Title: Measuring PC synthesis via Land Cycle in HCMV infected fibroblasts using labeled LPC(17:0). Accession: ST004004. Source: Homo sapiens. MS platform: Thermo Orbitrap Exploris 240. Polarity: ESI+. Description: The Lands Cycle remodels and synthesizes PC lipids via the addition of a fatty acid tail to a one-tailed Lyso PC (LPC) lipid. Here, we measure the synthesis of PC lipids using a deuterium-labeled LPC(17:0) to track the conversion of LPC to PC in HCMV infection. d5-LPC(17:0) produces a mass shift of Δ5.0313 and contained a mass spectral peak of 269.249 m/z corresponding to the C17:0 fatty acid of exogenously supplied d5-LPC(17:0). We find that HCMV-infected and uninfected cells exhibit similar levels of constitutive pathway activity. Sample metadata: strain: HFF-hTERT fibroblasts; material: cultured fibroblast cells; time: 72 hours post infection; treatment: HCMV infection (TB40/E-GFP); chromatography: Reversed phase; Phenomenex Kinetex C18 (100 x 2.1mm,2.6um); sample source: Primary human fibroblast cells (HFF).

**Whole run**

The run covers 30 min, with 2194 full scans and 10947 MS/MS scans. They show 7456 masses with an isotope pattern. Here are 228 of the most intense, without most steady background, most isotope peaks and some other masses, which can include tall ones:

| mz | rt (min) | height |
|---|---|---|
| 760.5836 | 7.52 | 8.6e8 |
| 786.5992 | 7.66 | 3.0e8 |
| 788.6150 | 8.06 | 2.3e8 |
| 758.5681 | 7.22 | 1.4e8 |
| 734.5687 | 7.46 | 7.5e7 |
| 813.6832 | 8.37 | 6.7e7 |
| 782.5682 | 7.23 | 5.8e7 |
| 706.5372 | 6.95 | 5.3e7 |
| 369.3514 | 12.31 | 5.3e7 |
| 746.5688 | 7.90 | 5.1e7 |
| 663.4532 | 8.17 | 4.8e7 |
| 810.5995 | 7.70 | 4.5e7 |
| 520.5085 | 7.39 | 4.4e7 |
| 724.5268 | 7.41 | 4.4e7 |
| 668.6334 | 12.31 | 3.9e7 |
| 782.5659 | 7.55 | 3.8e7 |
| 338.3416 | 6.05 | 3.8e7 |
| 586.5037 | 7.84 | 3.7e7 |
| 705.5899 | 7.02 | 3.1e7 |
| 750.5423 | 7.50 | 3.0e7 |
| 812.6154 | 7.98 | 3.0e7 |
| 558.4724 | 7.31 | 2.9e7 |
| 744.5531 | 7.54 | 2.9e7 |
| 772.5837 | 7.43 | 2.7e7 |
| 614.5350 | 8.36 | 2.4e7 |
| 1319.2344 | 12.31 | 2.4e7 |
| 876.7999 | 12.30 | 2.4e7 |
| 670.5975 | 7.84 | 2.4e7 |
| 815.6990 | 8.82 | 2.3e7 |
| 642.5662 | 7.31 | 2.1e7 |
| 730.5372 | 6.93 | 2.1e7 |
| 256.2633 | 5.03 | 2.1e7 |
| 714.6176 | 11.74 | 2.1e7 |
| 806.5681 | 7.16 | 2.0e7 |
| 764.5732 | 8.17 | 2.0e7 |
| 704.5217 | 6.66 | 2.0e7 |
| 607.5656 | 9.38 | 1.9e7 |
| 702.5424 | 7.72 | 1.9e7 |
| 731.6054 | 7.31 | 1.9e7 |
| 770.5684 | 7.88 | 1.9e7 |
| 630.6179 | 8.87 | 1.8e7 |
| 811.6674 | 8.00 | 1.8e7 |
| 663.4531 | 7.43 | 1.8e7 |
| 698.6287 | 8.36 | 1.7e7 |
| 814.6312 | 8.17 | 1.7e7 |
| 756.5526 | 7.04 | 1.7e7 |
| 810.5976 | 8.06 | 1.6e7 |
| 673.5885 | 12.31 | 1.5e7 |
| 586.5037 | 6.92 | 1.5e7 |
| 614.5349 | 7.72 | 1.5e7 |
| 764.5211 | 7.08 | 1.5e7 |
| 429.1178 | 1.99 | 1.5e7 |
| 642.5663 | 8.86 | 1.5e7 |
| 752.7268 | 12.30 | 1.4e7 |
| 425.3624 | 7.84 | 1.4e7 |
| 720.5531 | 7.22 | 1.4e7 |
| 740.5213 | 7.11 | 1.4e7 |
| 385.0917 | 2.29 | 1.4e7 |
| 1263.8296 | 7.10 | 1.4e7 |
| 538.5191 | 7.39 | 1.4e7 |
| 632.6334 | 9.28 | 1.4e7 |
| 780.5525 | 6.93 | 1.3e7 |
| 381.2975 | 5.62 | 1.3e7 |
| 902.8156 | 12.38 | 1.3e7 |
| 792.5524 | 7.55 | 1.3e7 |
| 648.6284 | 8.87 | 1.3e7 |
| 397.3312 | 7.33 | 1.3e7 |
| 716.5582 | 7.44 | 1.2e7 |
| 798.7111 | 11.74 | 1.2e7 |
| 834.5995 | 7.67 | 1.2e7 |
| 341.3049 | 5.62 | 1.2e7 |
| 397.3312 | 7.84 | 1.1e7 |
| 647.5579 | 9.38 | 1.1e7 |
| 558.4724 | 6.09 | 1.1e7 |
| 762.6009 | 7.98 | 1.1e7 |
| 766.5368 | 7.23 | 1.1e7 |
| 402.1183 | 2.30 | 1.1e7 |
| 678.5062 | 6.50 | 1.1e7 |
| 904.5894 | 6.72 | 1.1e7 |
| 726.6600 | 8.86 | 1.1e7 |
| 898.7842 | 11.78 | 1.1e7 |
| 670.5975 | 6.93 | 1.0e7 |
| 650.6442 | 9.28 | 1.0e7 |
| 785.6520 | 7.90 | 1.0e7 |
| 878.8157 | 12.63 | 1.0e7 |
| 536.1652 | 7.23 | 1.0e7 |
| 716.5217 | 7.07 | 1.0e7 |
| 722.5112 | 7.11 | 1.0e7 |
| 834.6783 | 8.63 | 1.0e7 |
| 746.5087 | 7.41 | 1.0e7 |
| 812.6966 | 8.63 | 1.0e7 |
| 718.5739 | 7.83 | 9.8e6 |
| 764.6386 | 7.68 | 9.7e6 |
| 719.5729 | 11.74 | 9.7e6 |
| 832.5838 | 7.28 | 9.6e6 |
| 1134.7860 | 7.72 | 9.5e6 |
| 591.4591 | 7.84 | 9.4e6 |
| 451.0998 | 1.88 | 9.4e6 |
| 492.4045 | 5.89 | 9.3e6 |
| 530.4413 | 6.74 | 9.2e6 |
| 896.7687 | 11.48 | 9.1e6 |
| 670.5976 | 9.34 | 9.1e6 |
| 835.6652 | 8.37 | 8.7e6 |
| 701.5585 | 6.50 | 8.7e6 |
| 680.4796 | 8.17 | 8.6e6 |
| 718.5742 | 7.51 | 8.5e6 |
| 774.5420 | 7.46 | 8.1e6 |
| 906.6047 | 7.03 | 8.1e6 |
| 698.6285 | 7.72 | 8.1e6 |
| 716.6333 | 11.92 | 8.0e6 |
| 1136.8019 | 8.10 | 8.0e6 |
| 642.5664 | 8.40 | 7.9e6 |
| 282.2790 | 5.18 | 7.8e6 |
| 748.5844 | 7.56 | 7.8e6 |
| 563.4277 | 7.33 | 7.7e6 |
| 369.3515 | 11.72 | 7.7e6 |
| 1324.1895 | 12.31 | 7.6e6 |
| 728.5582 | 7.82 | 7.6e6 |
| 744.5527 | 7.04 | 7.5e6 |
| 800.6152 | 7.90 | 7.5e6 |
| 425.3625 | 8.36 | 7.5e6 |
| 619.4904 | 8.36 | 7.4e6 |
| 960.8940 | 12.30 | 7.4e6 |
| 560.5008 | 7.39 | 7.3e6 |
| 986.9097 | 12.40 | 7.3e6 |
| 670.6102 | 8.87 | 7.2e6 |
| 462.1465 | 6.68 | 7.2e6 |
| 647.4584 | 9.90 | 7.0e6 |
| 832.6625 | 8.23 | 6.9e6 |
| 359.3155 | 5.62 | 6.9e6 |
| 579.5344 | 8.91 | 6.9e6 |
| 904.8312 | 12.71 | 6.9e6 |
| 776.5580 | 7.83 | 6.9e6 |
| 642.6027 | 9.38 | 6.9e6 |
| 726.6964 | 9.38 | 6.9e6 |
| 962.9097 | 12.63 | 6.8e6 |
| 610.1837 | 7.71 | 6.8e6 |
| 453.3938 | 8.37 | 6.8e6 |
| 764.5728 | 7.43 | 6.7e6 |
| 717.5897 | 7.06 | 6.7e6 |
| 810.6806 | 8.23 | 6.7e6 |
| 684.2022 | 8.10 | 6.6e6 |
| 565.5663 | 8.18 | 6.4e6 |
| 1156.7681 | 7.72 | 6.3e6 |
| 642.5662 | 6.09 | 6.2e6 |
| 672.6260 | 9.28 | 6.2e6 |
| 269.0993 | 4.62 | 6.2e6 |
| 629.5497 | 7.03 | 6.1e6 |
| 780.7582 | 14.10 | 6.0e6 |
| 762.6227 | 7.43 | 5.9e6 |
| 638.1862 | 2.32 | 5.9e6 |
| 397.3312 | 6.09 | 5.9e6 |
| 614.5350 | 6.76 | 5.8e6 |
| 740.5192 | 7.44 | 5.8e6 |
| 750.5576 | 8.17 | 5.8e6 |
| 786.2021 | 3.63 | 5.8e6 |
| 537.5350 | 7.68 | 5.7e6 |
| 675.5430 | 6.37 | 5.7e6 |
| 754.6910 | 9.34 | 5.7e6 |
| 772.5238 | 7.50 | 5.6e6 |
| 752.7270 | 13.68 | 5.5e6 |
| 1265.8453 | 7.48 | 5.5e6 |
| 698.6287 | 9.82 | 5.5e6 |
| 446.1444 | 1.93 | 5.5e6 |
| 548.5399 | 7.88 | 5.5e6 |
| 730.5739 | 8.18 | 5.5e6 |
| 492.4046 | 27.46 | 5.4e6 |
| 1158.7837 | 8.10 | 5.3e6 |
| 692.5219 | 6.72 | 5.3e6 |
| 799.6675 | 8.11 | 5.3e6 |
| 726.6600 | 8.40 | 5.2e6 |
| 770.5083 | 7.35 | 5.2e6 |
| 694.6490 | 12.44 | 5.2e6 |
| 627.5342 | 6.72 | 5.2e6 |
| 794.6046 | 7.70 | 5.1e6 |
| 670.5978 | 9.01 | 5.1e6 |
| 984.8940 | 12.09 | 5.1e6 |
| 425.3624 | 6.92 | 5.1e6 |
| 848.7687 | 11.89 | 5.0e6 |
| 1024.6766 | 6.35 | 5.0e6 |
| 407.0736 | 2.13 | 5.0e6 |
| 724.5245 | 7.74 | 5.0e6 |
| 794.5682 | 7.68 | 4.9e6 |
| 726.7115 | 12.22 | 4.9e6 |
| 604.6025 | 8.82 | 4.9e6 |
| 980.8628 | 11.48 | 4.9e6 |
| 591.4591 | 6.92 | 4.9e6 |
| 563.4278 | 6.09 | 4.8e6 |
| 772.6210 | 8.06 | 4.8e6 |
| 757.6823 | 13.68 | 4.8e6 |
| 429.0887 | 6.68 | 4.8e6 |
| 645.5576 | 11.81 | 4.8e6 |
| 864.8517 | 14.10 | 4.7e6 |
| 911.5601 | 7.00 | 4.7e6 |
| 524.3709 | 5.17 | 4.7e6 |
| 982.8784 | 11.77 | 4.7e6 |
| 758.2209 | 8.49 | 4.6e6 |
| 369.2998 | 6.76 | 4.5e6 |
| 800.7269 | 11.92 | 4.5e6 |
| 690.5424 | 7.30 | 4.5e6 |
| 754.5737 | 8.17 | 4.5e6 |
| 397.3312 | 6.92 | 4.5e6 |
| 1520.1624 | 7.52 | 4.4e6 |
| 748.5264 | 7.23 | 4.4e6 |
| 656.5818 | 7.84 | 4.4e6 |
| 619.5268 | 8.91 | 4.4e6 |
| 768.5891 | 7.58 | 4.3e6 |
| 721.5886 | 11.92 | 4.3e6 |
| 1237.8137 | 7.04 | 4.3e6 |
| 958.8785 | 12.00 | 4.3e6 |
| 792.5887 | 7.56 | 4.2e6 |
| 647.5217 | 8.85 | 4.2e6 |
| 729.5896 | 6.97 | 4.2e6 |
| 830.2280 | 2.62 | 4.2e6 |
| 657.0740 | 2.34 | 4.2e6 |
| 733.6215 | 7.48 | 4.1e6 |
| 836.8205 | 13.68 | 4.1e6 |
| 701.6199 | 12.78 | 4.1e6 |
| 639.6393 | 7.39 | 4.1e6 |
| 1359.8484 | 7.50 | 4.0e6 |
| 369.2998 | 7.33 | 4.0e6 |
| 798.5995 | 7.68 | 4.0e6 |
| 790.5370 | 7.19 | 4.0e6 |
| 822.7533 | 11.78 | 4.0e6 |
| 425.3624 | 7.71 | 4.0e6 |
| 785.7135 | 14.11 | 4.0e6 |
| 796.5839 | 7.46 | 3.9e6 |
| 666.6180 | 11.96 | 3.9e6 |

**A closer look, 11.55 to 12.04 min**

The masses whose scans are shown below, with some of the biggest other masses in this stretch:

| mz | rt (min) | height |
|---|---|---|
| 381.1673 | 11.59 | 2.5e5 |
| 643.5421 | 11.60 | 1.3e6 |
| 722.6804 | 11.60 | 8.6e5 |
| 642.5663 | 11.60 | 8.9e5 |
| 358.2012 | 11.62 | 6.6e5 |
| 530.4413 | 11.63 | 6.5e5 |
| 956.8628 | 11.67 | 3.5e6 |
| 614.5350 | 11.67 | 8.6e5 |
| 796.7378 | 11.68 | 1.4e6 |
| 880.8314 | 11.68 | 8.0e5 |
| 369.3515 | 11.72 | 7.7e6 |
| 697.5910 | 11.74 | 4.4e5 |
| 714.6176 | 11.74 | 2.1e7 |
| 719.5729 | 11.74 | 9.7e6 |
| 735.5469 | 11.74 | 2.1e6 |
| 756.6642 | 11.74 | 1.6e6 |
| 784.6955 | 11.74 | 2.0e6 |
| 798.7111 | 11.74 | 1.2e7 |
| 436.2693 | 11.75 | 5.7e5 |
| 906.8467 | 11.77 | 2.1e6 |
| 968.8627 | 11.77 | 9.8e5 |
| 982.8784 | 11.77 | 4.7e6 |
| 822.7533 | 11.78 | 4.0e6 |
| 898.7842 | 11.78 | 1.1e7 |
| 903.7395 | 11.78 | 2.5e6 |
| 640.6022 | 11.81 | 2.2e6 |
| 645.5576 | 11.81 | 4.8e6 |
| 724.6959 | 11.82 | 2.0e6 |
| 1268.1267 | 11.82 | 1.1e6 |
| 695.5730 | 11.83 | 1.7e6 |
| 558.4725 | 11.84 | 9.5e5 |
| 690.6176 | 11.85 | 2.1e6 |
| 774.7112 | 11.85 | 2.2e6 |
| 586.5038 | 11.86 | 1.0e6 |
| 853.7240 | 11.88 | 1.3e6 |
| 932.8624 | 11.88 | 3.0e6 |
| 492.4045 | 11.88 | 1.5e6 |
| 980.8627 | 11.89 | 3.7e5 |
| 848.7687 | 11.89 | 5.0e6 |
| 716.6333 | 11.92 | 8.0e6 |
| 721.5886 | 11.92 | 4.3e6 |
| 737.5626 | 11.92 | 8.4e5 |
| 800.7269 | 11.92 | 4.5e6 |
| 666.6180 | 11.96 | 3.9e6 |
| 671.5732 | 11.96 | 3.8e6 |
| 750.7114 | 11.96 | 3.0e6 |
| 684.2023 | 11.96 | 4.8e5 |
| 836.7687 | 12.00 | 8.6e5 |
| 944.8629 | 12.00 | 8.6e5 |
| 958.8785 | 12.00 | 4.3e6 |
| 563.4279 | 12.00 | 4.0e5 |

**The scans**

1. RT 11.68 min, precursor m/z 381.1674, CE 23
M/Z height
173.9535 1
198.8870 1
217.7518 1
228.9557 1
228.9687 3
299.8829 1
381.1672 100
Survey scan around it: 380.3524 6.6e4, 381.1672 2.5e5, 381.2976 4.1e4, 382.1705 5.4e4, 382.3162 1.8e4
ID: Ion formula probably C21H26NaO5+. Another ion of the same compound would help confirm this.

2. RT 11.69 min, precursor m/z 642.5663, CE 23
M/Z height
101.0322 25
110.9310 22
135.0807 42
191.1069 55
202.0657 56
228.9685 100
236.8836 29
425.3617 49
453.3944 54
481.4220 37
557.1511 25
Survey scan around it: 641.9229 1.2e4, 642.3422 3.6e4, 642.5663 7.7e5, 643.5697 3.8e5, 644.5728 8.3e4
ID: Ion formula probably C38H76NO6+.

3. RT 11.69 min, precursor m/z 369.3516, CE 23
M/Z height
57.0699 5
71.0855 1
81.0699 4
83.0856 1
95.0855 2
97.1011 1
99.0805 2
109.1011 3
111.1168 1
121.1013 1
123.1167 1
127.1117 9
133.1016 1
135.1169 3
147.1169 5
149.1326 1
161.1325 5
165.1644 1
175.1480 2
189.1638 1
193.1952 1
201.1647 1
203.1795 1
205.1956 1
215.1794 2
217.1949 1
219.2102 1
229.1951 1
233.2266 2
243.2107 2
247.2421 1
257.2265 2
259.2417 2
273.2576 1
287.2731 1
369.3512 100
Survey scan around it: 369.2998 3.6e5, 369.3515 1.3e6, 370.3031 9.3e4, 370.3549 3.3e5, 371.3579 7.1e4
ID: The ion is C27H45+.
Peaks: 57.0699 = C4H9+; 71.0855 = C5H11+; 81.0699 = C6H9+; 83.0856 = C6H11+; 95.0855 = C7H11+; 97.1011 = C7H13+; 109.1011 = C8H13+; 111.1168 = C8H15+; 121.1013 = C9H13+; 123.1167 = C9H15+; 133.1016 = C10H13+; 135.1169 = C10H15+; 147.1169 = C11H15+; 149.1326 = C11H17+; 161.1325 = C12H17+; 165.1644 = C12H21+; 175.1480 = C13H19+; 189.1638 = C14H21+; 193.1952 = C14H25+; 201.1647 = C15H21+; 203.1795 = C15H23+; 205.1956 = C15H25+; 215.1794 = C16H23+; 217.1949 = C16H25+; 219.2102 = C16H27+; 229.1951 = C17H25+; 233.2266 = C17H29+; 243.2107 = C18H27+; 247.2421 = C18H31+; 257.2265 = C19H29+; 259.2417 = C19H31+; 273.2576 = C20H33+ (C7H12 lost); 287.2731 = C21H35+ (C6H10 lost); 369.3512 = precursor

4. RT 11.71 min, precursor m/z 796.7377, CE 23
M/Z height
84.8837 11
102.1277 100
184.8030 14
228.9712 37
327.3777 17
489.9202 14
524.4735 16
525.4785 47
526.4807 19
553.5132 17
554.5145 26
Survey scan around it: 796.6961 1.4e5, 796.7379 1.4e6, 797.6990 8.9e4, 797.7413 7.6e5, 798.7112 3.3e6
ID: The ion is C49H98NO6+. A better scan would help confirm this.

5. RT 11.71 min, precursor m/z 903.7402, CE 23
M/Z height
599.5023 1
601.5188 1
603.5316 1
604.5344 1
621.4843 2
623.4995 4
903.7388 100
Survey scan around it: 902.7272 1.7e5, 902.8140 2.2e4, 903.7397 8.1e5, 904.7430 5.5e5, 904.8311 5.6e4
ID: Likely formula C57H100O6 ([M+Na]+, ion C57H100NaO6+). Likely class: Glycerolipids.
Peaks: 601.5188 = C39H69O4+; 603.5316 = C37H72NaO4+; 621.4843 = C39H66NaO4+; 623.4995 = C39H68NaO4+; 903.7388 = precursor

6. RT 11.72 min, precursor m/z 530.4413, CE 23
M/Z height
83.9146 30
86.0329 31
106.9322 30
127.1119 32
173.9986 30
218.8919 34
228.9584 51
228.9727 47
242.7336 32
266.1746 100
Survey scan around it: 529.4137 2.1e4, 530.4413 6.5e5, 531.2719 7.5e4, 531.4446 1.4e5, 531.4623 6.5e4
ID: Ion formula probably C30H60NO6+. A better scan would help confirm this. Much of the strong signal is not assigned to this ion.

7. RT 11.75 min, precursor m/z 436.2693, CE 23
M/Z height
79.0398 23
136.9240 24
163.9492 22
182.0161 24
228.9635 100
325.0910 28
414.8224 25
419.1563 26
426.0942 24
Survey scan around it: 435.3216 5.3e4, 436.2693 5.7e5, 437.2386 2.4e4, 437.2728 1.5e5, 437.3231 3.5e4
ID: Ion formula probably C24H38NO6+. A better scan would help confirm this. Much of the strong signal is not assigned to this ion.

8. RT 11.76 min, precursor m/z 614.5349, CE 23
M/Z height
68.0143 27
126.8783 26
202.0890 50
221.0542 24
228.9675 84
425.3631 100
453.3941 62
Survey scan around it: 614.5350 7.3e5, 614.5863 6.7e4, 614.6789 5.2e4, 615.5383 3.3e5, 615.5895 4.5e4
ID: Ion formula probably C36H72NO6+.

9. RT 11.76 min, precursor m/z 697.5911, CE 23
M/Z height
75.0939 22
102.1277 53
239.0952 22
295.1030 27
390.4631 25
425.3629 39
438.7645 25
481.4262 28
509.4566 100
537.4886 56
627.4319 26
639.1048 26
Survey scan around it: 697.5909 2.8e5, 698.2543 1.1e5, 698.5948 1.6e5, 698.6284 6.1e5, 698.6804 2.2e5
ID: Ion formula probably C49H77O2+. Another ion of the same compound would help confirm this. Much of the strong signal is not assigned to this ion.

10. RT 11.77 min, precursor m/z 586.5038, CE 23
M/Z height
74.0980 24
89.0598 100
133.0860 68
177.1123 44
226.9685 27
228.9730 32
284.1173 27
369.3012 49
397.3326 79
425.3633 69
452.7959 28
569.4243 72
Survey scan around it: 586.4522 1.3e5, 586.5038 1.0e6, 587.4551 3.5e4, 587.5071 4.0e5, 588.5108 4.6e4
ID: Ion formula probably C34H68NO6+.

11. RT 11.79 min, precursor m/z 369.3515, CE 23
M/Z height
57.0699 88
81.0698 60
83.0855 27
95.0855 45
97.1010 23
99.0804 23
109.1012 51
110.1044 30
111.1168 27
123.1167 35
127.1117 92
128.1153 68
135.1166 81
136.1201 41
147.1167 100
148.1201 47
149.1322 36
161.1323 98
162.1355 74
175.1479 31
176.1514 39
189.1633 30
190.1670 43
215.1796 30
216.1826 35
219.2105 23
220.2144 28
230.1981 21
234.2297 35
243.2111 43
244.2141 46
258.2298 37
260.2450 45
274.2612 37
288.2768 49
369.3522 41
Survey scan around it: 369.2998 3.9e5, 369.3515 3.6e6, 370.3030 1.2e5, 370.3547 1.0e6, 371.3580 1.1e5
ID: [M+H-H2O]+ of C27H46O; a weak lead is Cholesterol, CC(C)CCCC(C)C1CCC2C3CC=C4CC(O)CCC4(C)C3CCC12C or something close to it. A better scan would help confirm this.
Candidates, with the chance of each: Cholesterol, CC(C)CCCC(C)C1CCC2C3CC=C4CC(O)CCC4(C)C3CCC12C as [M+H-H2O]+ 8%; Cholesta-3,5-diene, CC(C)CCCC(C)C1CCC2C3CC=C4C=CCCC4(C)C3CCC12C as [M+H]+ 3%; CC(C)=CCCC(C)C1CCC2C3CC=C4CCCCC4(C)C3CCC12C as [M+H]+ 3%; none of these 86%
Peaks: 57.0699 = C4H9+; 81.0698 = C6H9+; 83.0855 = C6H11+; 95.0855 = C7H11+; 97.1010 = C7H13+; 109.1012 = C8H13+; 111.1168 = C8H15+; 123.1167 = C9H15+; 135.1166 = C10H15+; 147.1167 = C11H15+; 149.1322 = C11H17+; 161.1323 = C12H17+; 175.1479 = C13H19+; 189.1633 = C14H21+; 215.1796 = C16H23+; 219.2105 = C16H27+; 243.2111 = C18H27+; 369.3522 = precursor

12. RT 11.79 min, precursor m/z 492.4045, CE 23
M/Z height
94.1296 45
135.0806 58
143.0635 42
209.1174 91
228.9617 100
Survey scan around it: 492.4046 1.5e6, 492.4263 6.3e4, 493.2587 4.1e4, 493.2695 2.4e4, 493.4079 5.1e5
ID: Ion formula probably C30H54NO4+. A better scan would help confirm this.

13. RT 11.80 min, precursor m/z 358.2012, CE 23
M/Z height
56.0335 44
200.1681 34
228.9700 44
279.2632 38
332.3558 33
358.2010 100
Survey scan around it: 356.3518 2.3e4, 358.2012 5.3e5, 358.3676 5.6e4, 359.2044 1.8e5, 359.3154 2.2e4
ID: Ion formula probably C21H28NO4+.

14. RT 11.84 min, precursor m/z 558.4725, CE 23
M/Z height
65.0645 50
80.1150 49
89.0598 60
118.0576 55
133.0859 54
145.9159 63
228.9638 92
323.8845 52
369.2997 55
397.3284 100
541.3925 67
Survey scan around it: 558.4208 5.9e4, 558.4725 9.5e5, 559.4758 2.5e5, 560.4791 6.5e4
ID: The ion is C32H64NO6+. A better scan would help confirm this. Much of the strong signal is not assigned to this ion.

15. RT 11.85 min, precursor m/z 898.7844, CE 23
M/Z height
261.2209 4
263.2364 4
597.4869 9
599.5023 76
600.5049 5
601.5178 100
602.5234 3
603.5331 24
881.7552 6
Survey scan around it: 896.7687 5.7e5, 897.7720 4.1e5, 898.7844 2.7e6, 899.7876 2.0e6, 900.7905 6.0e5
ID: Elutes with scan 5, and together they fit one molecule, C57H100O6, as [M+Na]+ there and [M+NH4]+ here. triacylglycerol; TG 54:5; C57H100O6; [M+NH4]+.
Peaks: 263.2364 = C18H31O+; 597.4869 = C39H65O4+; 599.5023 = C39H67O4+; 601.5178 = C39H69O4+; 603.5331 = C39H71O4+

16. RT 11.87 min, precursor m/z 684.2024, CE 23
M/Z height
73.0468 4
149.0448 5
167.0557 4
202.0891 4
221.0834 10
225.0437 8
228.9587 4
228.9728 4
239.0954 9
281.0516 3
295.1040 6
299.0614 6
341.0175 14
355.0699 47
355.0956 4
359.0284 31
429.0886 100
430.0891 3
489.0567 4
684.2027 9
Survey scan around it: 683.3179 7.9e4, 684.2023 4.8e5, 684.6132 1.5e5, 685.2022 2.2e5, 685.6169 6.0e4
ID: Reads as siloxane background ion.

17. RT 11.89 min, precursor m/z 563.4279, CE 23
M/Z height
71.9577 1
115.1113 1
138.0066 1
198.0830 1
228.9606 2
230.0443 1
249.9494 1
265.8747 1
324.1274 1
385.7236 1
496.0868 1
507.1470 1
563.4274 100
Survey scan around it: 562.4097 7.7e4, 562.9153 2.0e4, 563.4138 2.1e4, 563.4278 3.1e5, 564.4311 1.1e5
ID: The ion is C32H60NaO6+. Another ion of the same compound would help confirm this.

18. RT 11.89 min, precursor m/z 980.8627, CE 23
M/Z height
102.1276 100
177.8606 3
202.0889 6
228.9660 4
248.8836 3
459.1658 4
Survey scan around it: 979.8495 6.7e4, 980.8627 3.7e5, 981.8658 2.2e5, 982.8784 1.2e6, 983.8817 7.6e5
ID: Ion formula probably C63H114NO6+.

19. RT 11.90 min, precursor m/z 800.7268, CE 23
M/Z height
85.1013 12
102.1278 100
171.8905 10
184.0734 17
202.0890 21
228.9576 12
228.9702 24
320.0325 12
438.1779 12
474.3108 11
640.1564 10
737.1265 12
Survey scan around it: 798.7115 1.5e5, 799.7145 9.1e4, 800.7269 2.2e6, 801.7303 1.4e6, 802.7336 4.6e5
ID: Unassigned.

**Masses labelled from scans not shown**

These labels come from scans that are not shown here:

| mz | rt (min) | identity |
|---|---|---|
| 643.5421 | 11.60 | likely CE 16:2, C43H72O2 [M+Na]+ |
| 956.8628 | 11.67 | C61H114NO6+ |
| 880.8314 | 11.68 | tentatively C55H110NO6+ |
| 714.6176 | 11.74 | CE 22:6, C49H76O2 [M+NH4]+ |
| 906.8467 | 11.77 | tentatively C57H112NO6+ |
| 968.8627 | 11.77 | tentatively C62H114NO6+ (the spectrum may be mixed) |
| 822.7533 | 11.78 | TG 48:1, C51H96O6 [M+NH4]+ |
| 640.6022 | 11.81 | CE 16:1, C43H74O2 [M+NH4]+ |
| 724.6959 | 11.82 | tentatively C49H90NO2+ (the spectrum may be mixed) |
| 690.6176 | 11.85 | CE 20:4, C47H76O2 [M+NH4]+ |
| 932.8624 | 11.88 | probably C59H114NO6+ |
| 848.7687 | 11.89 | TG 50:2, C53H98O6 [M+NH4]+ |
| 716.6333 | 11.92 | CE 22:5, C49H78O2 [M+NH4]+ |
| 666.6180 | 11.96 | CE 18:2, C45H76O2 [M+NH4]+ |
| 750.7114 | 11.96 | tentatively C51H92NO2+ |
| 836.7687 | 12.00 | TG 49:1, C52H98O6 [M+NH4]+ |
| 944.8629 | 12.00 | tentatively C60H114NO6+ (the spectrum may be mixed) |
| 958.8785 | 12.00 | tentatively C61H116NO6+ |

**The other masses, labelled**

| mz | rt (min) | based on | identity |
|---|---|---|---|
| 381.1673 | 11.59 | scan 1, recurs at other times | tentatively C21H26NaO5+ (perhaps background, or a peak's tail) |
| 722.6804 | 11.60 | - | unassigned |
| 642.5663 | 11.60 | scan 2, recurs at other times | tentatively C38H76NO6+ (perhaps background, or a peak's tail) |
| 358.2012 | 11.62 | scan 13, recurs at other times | tentatively C21H28NO4+ (perhaps background, or a peak's tail) |
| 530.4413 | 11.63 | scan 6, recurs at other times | tentatively C30H60NO6+ (the spectrum may be mixed) (perhaps background, or a peak's tail) |
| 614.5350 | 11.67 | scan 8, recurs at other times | tentatively C36H72NO6+ (perhaps background, or a peak's tail) |
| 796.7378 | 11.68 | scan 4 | probably C49H98NO6+ |
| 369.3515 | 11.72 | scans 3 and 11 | tentatively Cholesterol or an isomer, C27H46O [M+H-H2O]+ |
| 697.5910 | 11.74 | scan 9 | tentatively C49H77O2+ (the spectrum may be mixed) |
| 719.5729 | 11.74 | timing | probably [M+Na]+ of the molecule that gives 714.6176 (CE 22:6) |
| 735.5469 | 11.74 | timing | probably [M+K]+ of the molecule that gives 714.6176 (CE 22:6) |
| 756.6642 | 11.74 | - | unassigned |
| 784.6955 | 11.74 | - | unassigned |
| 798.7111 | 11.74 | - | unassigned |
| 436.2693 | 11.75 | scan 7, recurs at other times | tentatively C24H38NO6+ (the spectrum may be mixed) (perhaps background, or a peak's tail) |
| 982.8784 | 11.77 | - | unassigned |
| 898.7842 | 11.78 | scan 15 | TG 54:5, C57H100O6 [M+NH4]+ |
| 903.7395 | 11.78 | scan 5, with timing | probably [M+Na]+ of the molecule that gives 898.7842 (TG 54:5) |
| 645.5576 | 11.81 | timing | probably [M+Na]+ of the molecule that gives 640.6022 (CE 16:1) |
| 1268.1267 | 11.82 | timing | probably [2M+Na]+ of the molecule that gives 640.6022 (CE 16:1) |
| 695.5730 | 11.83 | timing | probably [M+Na]+ of the molecule that gives 690.6176 (CE 20:4) |
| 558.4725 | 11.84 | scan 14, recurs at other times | probably C32H64NO6+ (the spectrum may be mixed) (perhaps background, or a peak's tail) |
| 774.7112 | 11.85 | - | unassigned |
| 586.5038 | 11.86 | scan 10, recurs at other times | tentatively C34H68NO6+ (perhaps background, or a peak's tail) |
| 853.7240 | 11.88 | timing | probably [M+Na]+ of the molecule that gives 848.7687 (TG 50:2) |
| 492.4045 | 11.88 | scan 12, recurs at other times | tentatively C30H54NO4+ (perhaps background, or a peak's tail) |
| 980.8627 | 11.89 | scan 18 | tentatively C63H114NO6+ |
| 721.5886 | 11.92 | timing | probably [M+Na]+ of the molecule that gives 716.6333 (CE 22:5) |
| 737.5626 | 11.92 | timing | probably [M+K]+ of the molecule that gives 716.6333 (CE 22:5) |
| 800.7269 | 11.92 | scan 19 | unassigned |
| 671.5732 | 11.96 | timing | probably [M+Na]+ of the molecule that gives 666.6180 (CE 18:2) |
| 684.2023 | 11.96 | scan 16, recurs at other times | probably a siloxane background ion (perhaps background, or a peak's tail) |
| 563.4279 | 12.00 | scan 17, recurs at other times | probably C32H60NaO6+ (perhaps background, or a peak's tail) |

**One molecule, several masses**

- At 11.74 min, 3 masses probably come from one molecule, CE 22:6 (C49H76O2): 714.6176 [M+NH4]+, 719.5729 [M+Na]+ and 735.5469 [M+K]+.
- At 11.78 min, 2 masses probably come from one molecule, TG 54:5 (C57H100O6): 898.7842 [M+NH4]+ and 903.7395 [M+Na]+.
- At 11.81 min, 3 masses probably come from one molecule, CE 16:1 (C43H74O2): 640.6022 [M+NH4]+, 645.5576 [M+Na]+ and 1268.1267 [2M+Na]+.
- At 11.85 min, 2 masses probably come from one molecule, CE 20:4 (C47H76O2): 690.6176 [M+NH4]+ and 695.5730 [M+Na]+.
- At 11.89 min, 2 masses probably come from one molecule, TG 50:2 (C53H98O6): 848.7687 [M+NH4]+ and 853.7240 [M+Na]+.
- At 11.92 min, 3 masses probably come from one molecule, CE 22:5 (C49H78O2): 716.6333 [M+NH4]+, 721.5886 [M+Na]+ and 737.5626 [M+K]+.
- At 11.96 min, 2 masses probably come from one molecule, CE 18:2 (C45H76O2): 666.6180 [M+NH4]+ and 671.5732 [M+Na]+.